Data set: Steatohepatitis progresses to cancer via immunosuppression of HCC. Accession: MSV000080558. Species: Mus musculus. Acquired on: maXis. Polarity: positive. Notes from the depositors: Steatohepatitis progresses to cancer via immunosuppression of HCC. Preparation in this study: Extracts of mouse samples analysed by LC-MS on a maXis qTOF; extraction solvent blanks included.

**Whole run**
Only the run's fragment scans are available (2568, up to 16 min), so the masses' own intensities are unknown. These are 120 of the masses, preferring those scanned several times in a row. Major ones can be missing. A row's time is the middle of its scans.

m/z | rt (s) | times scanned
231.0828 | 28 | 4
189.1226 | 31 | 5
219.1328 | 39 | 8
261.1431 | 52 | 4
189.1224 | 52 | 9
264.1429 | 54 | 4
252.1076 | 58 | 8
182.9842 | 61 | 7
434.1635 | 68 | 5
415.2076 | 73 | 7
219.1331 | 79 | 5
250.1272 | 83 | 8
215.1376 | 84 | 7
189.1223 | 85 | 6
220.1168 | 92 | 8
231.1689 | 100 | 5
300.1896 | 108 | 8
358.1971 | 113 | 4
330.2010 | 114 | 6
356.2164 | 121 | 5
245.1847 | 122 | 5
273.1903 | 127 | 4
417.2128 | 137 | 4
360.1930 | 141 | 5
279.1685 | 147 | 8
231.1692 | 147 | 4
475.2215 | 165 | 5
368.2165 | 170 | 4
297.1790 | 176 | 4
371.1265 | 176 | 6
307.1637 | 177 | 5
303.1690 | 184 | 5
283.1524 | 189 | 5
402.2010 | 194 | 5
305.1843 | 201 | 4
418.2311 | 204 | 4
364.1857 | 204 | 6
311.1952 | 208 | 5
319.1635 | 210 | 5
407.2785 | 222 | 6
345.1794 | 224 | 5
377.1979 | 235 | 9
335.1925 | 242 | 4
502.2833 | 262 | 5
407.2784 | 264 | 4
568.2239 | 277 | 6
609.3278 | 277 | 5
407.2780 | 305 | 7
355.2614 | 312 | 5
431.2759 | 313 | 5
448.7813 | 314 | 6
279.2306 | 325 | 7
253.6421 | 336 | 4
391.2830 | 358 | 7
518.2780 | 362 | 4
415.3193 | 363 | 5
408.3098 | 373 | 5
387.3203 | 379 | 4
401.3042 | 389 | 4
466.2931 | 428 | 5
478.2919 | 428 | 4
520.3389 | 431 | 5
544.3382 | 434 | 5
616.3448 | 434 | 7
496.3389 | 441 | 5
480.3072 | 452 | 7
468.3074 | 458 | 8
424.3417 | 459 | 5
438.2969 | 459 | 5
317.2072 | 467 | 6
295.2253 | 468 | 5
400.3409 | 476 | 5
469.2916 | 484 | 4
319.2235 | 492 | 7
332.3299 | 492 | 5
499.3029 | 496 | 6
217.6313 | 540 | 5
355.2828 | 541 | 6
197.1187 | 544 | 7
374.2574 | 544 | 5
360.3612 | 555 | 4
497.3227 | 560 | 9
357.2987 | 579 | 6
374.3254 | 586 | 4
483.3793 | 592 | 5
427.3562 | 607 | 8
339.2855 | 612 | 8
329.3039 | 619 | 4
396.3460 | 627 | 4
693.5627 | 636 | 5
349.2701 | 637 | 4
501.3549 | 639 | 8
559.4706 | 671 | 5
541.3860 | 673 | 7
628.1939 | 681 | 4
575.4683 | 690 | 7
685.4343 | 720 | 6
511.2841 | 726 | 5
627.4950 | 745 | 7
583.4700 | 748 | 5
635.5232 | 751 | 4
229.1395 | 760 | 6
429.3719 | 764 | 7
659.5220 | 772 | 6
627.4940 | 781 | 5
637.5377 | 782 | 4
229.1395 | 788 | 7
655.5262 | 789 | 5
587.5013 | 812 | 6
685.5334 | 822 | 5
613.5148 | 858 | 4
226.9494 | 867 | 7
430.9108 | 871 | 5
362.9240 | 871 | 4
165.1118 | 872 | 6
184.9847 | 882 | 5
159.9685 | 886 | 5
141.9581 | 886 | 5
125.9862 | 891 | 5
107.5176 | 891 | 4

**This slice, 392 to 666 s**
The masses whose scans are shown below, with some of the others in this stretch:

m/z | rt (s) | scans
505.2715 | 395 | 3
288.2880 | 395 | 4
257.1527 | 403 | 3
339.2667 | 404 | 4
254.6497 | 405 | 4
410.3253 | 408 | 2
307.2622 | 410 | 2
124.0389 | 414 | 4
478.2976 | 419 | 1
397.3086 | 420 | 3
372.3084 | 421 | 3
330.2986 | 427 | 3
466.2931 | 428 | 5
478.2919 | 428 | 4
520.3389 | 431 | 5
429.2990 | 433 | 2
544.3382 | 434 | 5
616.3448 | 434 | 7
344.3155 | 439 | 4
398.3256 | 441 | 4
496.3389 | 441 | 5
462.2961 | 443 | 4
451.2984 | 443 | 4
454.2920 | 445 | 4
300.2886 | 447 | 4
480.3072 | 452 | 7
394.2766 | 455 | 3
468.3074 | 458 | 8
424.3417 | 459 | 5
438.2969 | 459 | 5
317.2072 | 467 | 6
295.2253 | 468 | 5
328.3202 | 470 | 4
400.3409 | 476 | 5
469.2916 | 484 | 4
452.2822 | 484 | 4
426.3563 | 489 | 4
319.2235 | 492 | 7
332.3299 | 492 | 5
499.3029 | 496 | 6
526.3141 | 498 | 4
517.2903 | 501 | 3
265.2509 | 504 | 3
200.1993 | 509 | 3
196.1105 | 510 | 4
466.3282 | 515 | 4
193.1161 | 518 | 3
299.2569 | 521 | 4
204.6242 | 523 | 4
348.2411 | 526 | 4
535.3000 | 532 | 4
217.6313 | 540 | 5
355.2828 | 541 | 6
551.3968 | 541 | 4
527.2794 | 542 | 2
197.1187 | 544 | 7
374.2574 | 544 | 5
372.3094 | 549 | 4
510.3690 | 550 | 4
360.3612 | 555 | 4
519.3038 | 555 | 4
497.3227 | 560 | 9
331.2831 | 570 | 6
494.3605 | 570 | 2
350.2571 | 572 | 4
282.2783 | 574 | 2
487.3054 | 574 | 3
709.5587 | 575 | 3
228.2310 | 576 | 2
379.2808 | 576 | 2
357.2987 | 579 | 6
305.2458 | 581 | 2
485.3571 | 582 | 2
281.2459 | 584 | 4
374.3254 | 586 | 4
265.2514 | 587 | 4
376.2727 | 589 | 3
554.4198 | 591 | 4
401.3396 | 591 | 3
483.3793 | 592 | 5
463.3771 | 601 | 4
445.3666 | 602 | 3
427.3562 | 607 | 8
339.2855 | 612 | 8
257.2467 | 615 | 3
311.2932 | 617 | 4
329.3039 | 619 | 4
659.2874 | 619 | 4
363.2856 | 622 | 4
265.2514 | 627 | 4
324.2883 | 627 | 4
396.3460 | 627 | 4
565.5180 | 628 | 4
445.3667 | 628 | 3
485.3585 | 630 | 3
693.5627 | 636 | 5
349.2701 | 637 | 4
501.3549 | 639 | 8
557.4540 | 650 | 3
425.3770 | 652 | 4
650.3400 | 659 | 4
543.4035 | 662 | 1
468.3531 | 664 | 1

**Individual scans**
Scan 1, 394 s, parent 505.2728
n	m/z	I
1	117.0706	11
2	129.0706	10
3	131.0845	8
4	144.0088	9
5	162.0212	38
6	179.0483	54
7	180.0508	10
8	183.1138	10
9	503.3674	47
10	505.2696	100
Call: Low-mass fragments fit 129.0706 C10H9+, 117.0706 C9H9+. Formula: undetermined. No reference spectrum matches.

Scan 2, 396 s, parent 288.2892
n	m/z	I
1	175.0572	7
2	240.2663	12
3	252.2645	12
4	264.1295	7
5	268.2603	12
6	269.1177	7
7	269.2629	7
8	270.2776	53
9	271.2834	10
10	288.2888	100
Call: Ion formula C17H38NO2+; adduct and structure open.

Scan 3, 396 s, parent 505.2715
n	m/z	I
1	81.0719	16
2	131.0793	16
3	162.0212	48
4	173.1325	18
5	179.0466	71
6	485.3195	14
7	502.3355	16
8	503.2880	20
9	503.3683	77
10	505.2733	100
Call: Low-mass fragments fit 173.1325 C13H17+. Formula: undetermined. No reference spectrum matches.

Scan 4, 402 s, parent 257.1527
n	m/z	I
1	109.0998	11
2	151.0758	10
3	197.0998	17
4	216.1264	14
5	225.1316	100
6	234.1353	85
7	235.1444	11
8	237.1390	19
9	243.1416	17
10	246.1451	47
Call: Formula: undetermined. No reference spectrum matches.

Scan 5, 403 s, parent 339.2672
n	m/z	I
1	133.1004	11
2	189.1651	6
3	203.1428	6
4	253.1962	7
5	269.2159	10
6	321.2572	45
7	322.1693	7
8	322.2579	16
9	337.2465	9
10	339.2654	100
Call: Tentative composition C24H35O+.
Peaks:
133.1004 = C10H13+
203.1428 = C14H19O+
253.1962 = C19H25+ (C5H10O lost)
321.2572 = C24H33+ (H2O lost)
339.2654 = C24H35O+ precursor

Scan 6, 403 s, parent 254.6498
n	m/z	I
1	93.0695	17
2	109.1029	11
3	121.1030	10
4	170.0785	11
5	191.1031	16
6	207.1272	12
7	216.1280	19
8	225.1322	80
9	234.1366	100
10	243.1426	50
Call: Formula: undetermined. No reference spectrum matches.

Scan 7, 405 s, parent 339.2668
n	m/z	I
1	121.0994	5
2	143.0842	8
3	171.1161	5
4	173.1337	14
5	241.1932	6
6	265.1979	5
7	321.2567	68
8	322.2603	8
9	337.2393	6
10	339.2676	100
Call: Tentative composition C24H35O+.
Peaks:
143.0842 = C11H11+
171.1161 = C13H15+
241.1932 = C18H25+ (C6H10O lost)
321.2567 = C24H33+ (H2O lost)
339.2676 = C24H35O+ precursor

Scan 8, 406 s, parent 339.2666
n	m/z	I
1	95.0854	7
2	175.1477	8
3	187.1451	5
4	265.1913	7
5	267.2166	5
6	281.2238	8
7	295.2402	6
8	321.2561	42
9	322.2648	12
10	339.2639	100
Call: Mass differences fit H2O to 321.2561. Formula candidates: C24H35O+, score 0.89. Assuming C24H35O+: peaks explained: 321.2561 C24H33+, 295.2402 C22H31+, 281.2238 C21H29+, 175.1477 C13H19+, 95.0854 C7H11+. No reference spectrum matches.

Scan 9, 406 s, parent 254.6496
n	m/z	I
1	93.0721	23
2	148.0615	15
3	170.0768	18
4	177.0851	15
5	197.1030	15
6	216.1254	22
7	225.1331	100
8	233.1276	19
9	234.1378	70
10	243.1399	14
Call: Formula: undetermined. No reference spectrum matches.

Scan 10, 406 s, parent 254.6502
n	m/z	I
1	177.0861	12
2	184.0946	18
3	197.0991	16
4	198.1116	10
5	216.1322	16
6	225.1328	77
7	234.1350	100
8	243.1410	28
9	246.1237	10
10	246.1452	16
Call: Formula: undetermined. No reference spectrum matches.

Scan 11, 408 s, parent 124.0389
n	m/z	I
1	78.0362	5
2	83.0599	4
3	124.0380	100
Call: Tentative composition C6H6NO2+. This scan alone may not settle the call.

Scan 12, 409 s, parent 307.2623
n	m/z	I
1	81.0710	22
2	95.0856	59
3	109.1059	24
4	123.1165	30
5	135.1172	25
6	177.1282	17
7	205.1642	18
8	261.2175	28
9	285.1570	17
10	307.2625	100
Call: Low-mass fragments fit 135.1172 C10H15+, 123.1165 C9H15+, 95.0856 C7H11+. Formula: undetermined. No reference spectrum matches.

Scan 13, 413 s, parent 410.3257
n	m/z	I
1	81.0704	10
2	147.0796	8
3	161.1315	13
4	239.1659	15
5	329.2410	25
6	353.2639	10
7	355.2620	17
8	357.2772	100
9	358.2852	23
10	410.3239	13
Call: [M+NH4]+ of C24H40O4; a weak lead is ChenoDeoxyCholic acid, CC(CCC(=O)O)C1CCC2C3C(O)CC4CC(O)CCC4(C)C3CCC12C or something close to it.
Peaks:
81.0704 = C6H9+
147.0796 = C10H11O+
161.1315 = C12H17+
357.2772 = C24H37O2+ (2 H2O + NH3 lost)
358.2852 = C24H38O2+•
410.3239 = C24H44NO4+ precursor
Chance of each structure for C24H40O4 [M+NH4]+:
ChenoDeoxyCholic acid, CC(CCC(=O)O)C1CCC2C3C(O)CC4CC(O)CCC4(C)C3CCC12C (7%)
Hyodeoxycholic acid, CC(CCC(=O)O)C1CCC2C3CC(O)C4CC(O)CCC4(C)C3CCC12C (5%)
Isodeoxycholic acid, CC(CCC(=O)O)C1CCC2C3C(O)CC4CCCCC4(C)C3CC(O)C12C (4%)
none of these (84%)

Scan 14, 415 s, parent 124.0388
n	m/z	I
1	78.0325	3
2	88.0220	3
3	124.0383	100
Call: Ion formula C6H6NO2+; adduct and structure open. This scan alone may not settle the call.

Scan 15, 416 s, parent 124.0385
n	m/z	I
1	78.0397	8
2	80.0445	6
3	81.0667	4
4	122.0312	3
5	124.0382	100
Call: Tentative composition C6H6NO2+.

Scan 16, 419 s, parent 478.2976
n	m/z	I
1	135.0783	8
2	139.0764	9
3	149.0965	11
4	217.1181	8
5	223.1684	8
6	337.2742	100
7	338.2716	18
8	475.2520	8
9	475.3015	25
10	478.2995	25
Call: Low-mass fragments fit 149.0965 C10H13O+. Formula: undetermined. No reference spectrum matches.

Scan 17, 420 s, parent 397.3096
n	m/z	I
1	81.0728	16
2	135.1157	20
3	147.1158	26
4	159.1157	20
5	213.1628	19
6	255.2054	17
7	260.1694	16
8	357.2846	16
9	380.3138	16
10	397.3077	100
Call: Tentative composition C27H41O2+. Some main peaks are unassigned, so the spectrum may be mixed.

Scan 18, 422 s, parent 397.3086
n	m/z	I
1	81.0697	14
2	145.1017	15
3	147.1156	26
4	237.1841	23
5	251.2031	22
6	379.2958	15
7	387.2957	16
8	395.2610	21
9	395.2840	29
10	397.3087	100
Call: Tentative composition C27H41O2+.

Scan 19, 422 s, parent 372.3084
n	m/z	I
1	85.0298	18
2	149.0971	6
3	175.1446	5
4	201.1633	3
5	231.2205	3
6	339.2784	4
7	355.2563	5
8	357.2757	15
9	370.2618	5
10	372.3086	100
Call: Ion formula C21H42NO4+; adduct and structure open. This scan alone may not settle the call.

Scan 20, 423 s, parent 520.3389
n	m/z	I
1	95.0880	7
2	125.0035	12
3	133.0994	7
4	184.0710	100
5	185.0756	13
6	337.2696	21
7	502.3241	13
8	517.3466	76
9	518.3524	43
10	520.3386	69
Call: Likely formula C26H50NO7P ([M+H]+, ion C26H51NO7P+).

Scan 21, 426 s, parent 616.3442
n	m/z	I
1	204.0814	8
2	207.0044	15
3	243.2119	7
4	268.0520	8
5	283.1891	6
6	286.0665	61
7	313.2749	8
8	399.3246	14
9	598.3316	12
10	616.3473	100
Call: Likely formula C27H54NO12P ([M+H]+, ion C27H55NO12P+). This scan alone may not settle the call.
Peaks:
204.0814 = C15H10N+
207.0044 = C6H8O6P+
283.1891 = C16H27O4+
286.0665 = C8H17NO8P+
598.3316 = C27H53NO11P+ (H2O lost)
616.3473 = C27H55NO12P+ precursor

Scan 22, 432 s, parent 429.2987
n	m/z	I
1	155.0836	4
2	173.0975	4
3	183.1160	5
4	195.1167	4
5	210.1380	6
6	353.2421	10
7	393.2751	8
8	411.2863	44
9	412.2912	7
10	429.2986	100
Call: Ion formula C27H41O4+; adduct and structure open.
Peaks:
183.1160 = C14H15+
195.1167 = C15H15+
210.1380 = C16H18+•
393.2751 = C27H37O2+ (2 H2O lost)
411.2863 = C27H39O3+ (H2O lost)
429.2986 = C27H41O4+ precursor

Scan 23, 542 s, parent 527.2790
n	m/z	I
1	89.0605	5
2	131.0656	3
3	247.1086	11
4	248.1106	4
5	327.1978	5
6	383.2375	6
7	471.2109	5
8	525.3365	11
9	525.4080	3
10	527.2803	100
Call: Tentative composition C23H39N6O8+. The call may need more than this one scan.
Peaks:
89.0605 = C4H9O2+
247.1086 = C13H15N2O3+
527.2803 = C23H39N6O8+ precursor

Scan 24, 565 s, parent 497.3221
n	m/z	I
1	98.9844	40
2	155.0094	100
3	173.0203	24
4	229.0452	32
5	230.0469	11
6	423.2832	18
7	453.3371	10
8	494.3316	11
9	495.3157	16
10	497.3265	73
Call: Tentatively the lipid LPG O-18:1 (C24H49O8P, [M+H]+).
Peaks:
98.9844 = H4O4P+
155.0094 = C3H8O5P+
173.0203 = C3H10O6P+
229.0452 = C6H14O7P+
423.2832 = C21H44O6P+ (C3H6O2 lost)
497.3265 = C24H50O8P+ precursor

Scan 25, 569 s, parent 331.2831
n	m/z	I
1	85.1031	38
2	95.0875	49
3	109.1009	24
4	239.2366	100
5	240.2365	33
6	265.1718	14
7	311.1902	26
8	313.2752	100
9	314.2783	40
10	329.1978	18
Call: Tentatively the lipid MG 16:0 (C19H38O4, [M+H]+).

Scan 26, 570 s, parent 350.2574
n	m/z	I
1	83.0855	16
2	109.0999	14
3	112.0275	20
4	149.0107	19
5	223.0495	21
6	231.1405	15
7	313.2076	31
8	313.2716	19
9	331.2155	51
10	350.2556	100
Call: Low-mass fragments fit 83.0855 C6H11+. Formula: undetermined. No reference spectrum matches.

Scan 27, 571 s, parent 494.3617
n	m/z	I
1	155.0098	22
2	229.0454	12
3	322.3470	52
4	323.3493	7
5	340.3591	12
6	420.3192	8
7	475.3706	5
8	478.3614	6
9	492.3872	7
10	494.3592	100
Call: Tentatively the lipid LPE O-20:1 (C25H52NO6P, [M+H]+). This scan alone may not settle the call.
Peaks:
155.0098 = C3H8O5P+
322.3470 = C22H44N+
420.3192 = C22H47NO4P+ (C3H6O2 lost)
494.3592 = C25H53NO6P+ precursor

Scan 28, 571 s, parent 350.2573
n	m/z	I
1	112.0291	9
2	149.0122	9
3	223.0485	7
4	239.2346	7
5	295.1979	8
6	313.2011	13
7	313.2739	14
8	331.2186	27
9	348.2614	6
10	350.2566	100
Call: Formula: undetermined. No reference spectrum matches.

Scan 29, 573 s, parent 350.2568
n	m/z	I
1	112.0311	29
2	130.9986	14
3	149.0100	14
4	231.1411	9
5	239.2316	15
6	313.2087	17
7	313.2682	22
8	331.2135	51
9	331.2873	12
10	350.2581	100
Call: Formula: undetermined. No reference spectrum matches.

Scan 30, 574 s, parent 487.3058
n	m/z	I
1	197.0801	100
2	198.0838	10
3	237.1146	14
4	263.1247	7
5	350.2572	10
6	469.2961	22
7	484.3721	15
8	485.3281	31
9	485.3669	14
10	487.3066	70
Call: Ion formula C29H43O6+; adduct and structure open. This scan alone may not settle the call.
Peaks:
197.0801 = C10H13O4+
469.2961 = C29H41O5+ (H2O lost)
487.3066 = C29H43O6+ precursor
Chance of each structure for C29H42O6 [M+H]+:
Kendomycin, CC1=CC(C)CCC2OC(C3=C(O)C(=O)C(C)=C4OC(O)(C=C43)C(C)CC(C)C1)C(C)C(O)C2C (11%)
none of these (89%)

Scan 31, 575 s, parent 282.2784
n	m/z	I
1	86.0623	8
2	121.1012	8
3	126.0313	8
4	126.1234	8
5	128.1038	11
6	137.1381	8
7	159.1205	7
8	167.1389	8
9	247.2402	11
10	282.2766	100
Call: Ion formula C18H36NO+; adduct and structure open.

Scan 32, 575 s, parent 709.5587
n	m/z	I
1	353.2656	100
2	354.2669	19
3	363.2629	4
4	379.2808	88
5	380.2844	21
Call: Tentative composition C42H77O8+. Another ion of the same compound would help confirm this.
Peaks:
353.2656 = C21H37O4+
379.2808 = C23H39O4+

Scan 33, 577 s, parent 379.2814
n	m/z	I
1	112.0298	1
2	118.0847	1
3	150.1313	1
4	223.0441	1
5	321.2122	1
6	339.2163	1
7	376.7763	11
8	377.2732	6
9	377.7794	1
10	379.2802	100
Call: Tentative composition C21H40NaO4+.

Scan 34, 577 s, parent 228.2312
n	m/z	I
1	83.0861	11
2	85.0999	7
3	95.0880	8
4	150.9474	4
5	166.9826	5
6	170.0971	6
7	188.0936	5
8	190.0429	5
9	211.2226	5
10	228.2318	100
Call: Tentative composition C14H30NO+.

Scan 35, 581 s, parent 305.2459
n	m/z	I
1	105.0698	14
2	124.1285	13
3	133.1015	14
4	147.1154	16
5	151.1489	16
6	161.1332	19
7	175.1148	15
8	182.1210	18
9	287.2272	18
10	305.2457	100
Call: Ion formula C20H33O2+; adduct and structure open.

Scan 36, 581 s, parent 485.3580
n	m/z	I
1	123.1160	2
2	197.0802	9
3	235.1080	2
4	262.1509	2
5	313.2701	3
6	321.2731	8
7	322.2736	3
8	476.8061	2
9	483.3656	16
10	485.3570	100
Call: Low-mass fragments fit 123.1160 C9H15+. Formula: undetermined. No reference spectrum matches.

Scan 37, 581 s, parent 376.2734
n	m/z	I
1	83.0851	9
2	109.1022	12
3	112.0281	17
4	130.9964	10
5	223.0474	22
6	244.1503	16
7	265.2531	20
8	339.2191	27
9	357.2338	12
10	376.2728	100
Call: Low-mass fragments fit 83.0851 C6H11+. Formula: undetermined. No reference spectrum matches.

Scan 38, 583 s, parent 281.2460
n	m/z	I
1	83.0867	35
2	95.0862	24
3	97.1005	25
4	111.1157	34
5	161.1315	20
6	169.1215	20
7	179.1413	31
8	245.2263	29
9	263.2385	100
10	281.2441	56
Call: Ion formula C18H33O2+; adduct and structure open.

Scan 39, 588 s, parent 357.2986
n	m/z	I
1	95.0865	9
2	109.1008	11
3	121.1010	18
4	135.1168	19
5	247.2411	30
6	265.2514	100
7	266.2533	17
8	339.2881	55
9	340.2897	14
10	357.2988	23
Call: C21H40O4, seen as [M+H]+: MG 18:1. The chain is known only by its carbons and double bonds.
Peaks:
109.1008 = C8H13+
121.1010 = C9H13+
135.1168 = C10H15+
247.2411 = C18H31+
265.2514 = C18H33O+ (C3H8O3 lost)
339.2881 = C21H39O3+ (H2O lost)
357.2988 = C21H41O4+ precursor

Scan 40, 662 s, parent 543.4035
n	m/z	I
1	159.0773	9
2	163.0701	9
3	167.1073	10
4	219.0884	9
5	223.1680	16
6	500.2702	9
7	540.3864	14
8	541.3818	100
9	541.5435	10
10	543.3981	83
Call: Low-mass fragments fit 167.1073 C10H15O2+. Formula: undetermined. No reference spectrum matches.

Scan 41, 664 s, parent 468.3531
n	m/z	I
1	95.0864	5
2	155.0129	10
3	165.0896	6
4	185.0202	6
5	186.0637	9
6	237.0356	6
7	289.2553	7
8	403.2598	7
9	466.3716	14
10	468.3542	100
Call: Low-mass fragments fit 95.0864 C7H11+. Formula: undetermined. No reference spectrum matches.

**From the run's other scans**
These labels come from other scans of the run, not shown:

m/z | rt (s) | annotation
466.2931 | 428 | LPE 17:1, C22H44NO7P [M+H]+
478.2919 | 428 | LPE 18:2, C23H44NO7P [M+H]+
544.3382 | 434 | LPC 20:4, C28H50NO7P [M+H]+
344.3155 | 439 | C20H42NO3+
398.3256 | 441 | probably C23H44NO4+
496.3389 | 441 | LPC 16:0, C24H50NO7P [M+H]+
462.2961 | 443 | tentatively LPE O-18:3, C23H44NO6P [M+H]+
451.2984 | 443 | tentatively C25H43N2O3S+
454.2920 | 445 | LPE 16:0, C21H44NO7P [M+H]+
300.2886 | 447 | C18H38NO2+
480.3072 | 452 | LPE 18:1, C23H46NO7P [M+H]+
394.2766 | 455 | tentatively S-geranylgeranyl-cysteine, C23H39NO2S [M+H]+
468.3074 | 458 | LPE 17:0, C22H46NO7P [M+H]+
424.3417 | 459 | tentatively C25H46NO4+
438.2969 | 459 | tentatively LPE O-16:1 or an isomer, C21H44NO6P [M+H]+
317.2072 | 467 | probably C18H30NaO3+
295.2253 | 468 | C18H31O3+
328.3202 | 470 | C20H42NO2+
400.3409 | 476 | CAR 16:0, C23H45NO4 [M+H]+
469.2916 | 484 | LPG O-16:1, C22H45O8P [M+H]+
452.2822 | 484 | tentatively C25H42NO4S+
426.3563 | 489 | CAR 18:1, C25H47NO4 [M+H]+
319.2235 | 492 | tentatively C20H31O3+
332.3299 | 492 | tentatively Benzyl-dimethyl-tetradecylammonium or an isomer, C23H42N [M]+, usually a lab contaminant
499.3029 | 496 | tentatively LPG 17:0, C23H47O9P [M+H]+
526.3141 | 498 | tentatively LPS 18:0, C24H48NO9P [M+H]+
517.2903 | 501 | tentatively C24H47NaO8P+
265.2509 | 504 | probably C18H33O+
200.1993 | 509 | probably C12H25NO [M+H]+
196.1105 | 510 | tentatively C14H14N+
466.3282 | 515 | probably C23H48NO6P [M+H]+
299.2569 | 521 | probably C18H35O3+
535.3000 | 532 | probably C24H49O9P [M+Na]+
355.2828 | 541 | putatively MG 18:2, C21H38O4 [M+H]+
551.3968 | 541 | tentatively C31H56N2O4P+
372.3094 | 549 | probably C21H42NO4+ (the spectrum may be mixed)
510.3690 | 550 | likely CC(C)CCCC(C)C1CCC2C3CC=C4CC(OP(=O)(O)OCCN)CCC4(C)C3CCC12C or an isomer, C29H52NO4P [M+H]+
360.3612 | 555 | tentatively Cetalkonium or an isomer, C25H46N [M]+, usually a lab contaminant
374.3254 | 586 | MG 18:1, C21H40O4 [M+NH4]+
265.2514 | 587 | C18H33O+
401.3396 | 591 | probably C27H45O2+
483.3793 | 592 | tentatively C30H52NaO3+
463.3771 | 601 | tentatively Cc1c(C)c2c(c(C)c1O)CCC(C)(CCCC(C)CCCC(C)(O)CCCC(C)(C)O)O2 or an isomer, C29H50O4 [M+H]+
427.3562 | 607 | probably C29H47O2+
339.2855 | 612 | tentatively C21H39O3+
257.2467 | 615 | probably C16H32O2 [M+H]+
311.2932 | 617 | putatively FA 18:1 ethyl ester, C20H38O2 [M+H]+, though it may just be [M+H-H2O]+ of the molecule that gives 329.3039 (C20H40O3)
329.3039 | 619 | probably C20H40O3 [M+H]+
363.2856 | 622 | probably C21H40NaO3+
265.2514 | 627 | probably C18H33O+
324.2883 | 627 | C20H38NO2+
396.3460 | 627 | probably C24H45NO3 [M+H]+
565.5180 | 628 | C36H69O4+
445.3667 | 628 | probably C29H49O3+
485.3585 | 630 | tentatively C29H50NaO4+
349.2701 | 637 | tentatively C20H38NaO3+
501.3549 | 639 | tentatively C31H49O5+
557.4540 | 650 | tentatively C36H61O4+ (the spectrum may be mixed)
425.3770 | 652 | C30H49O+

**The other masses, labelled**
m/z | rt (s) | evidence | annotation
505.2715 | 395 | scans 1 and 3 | unlabelled
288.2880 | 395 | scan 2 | probably C17H38NO2+
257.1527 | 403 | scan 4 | unlabelled
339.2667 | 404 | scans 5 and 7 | tentatively C24H35O+
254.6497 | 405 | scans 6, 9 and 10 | unlabelled
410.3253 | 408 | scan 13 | tentatively ChenoDeoxyCholic acid or an isomer, C24H40O4 [M+NH4]+
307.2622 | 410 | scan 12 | unlabelled
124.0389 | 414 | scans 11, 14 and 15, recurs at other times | tentatively C6H6NO2+ (perhaps background, or a peak's tail)
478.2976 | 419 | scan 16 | unlabelled
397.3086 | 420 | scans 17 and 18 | tentatively C27H41O2+ (the spectrum may be mixed)
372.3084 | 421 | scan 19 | probably C21H42NO4+
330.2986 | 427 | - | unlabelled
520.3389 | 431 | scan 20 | probably C26H50NO7P [M+H]+
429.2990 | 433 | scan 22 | C27H41O4+
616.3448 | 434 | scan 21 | probably C27H54NO12P [M+H]+
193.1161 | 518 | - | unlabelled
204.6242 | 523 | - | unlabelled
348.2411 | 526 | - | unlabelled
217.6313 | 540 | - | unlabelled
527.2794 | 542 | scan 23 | tentatively C23H39N6O8+
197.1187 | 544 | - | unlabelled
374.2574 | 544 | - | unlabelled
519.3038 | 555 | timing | probably [M+Na]+ of the molecule that gives 497.3227 (tentatively LPG O-18:1)
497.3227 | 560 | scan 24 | tentatively LPG O-18:1, C24H49O8P [M+H]+
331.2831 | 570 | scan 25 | tentatively MG 16:0, C19H38O4 [M+H]+
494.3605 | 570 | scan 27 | tentatively LPE O-20:1, C25H52NO6P [M+H]+
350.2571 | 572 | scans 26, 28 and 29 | unlabelled
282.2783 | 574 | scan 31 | probably C18H36NO+
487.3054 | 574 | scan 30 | probably C29H43O6+
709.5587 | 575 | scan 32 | tentatively C42H77O8+
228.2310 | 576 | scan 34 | tentatively C14H30NO+
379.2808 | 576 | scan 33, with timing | probably [M+Na]+ of the molecule that gives 357.2987 (putatively MG 18:1)
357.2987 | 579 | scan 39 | putatively MG 18:1, C21H40O4 [M+H]+
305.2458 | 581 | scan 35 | probably C20H33O2+
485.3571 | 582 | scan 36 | unlabelled
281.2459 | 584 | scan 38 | probably C18H33O2+
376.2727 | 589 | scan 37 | unlabelled
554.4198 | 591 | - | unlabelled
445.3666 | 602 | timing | probably [M+H-H2O]+ of the molecule that gives 463.3771 (C29H50O4)
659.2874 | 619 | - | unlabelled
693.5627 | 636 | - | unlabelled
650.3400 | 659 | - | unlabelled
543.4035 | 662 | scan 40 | unlabelled
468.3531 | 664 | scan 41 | unlabelled

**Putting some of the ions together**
- At 560 s, 2 masses probably come from one molecule, tentatively LPG O-18:1 (C24H49O8P): 497.3227 [M+H]+ and 519.3038 [M+Na]+.
- At 579 s, 2 masses probably come from one molecule, putatively MG 18:1 (C21H40O4): 357.2987 [M+H]+ and 379.2808 [M+Na]+.
- At 601 s, 2 masses probably come from one molecule, tentatively Cc1c(C)c2c(c(C)c1O)CCC(C)(CCCC(C)CCCC(C)(O)CCCC(C)(C)O)O2 or an isomer (C29H50O4): 463.3771 [M+H]+ and 445.3666 [M+H-H2O]+.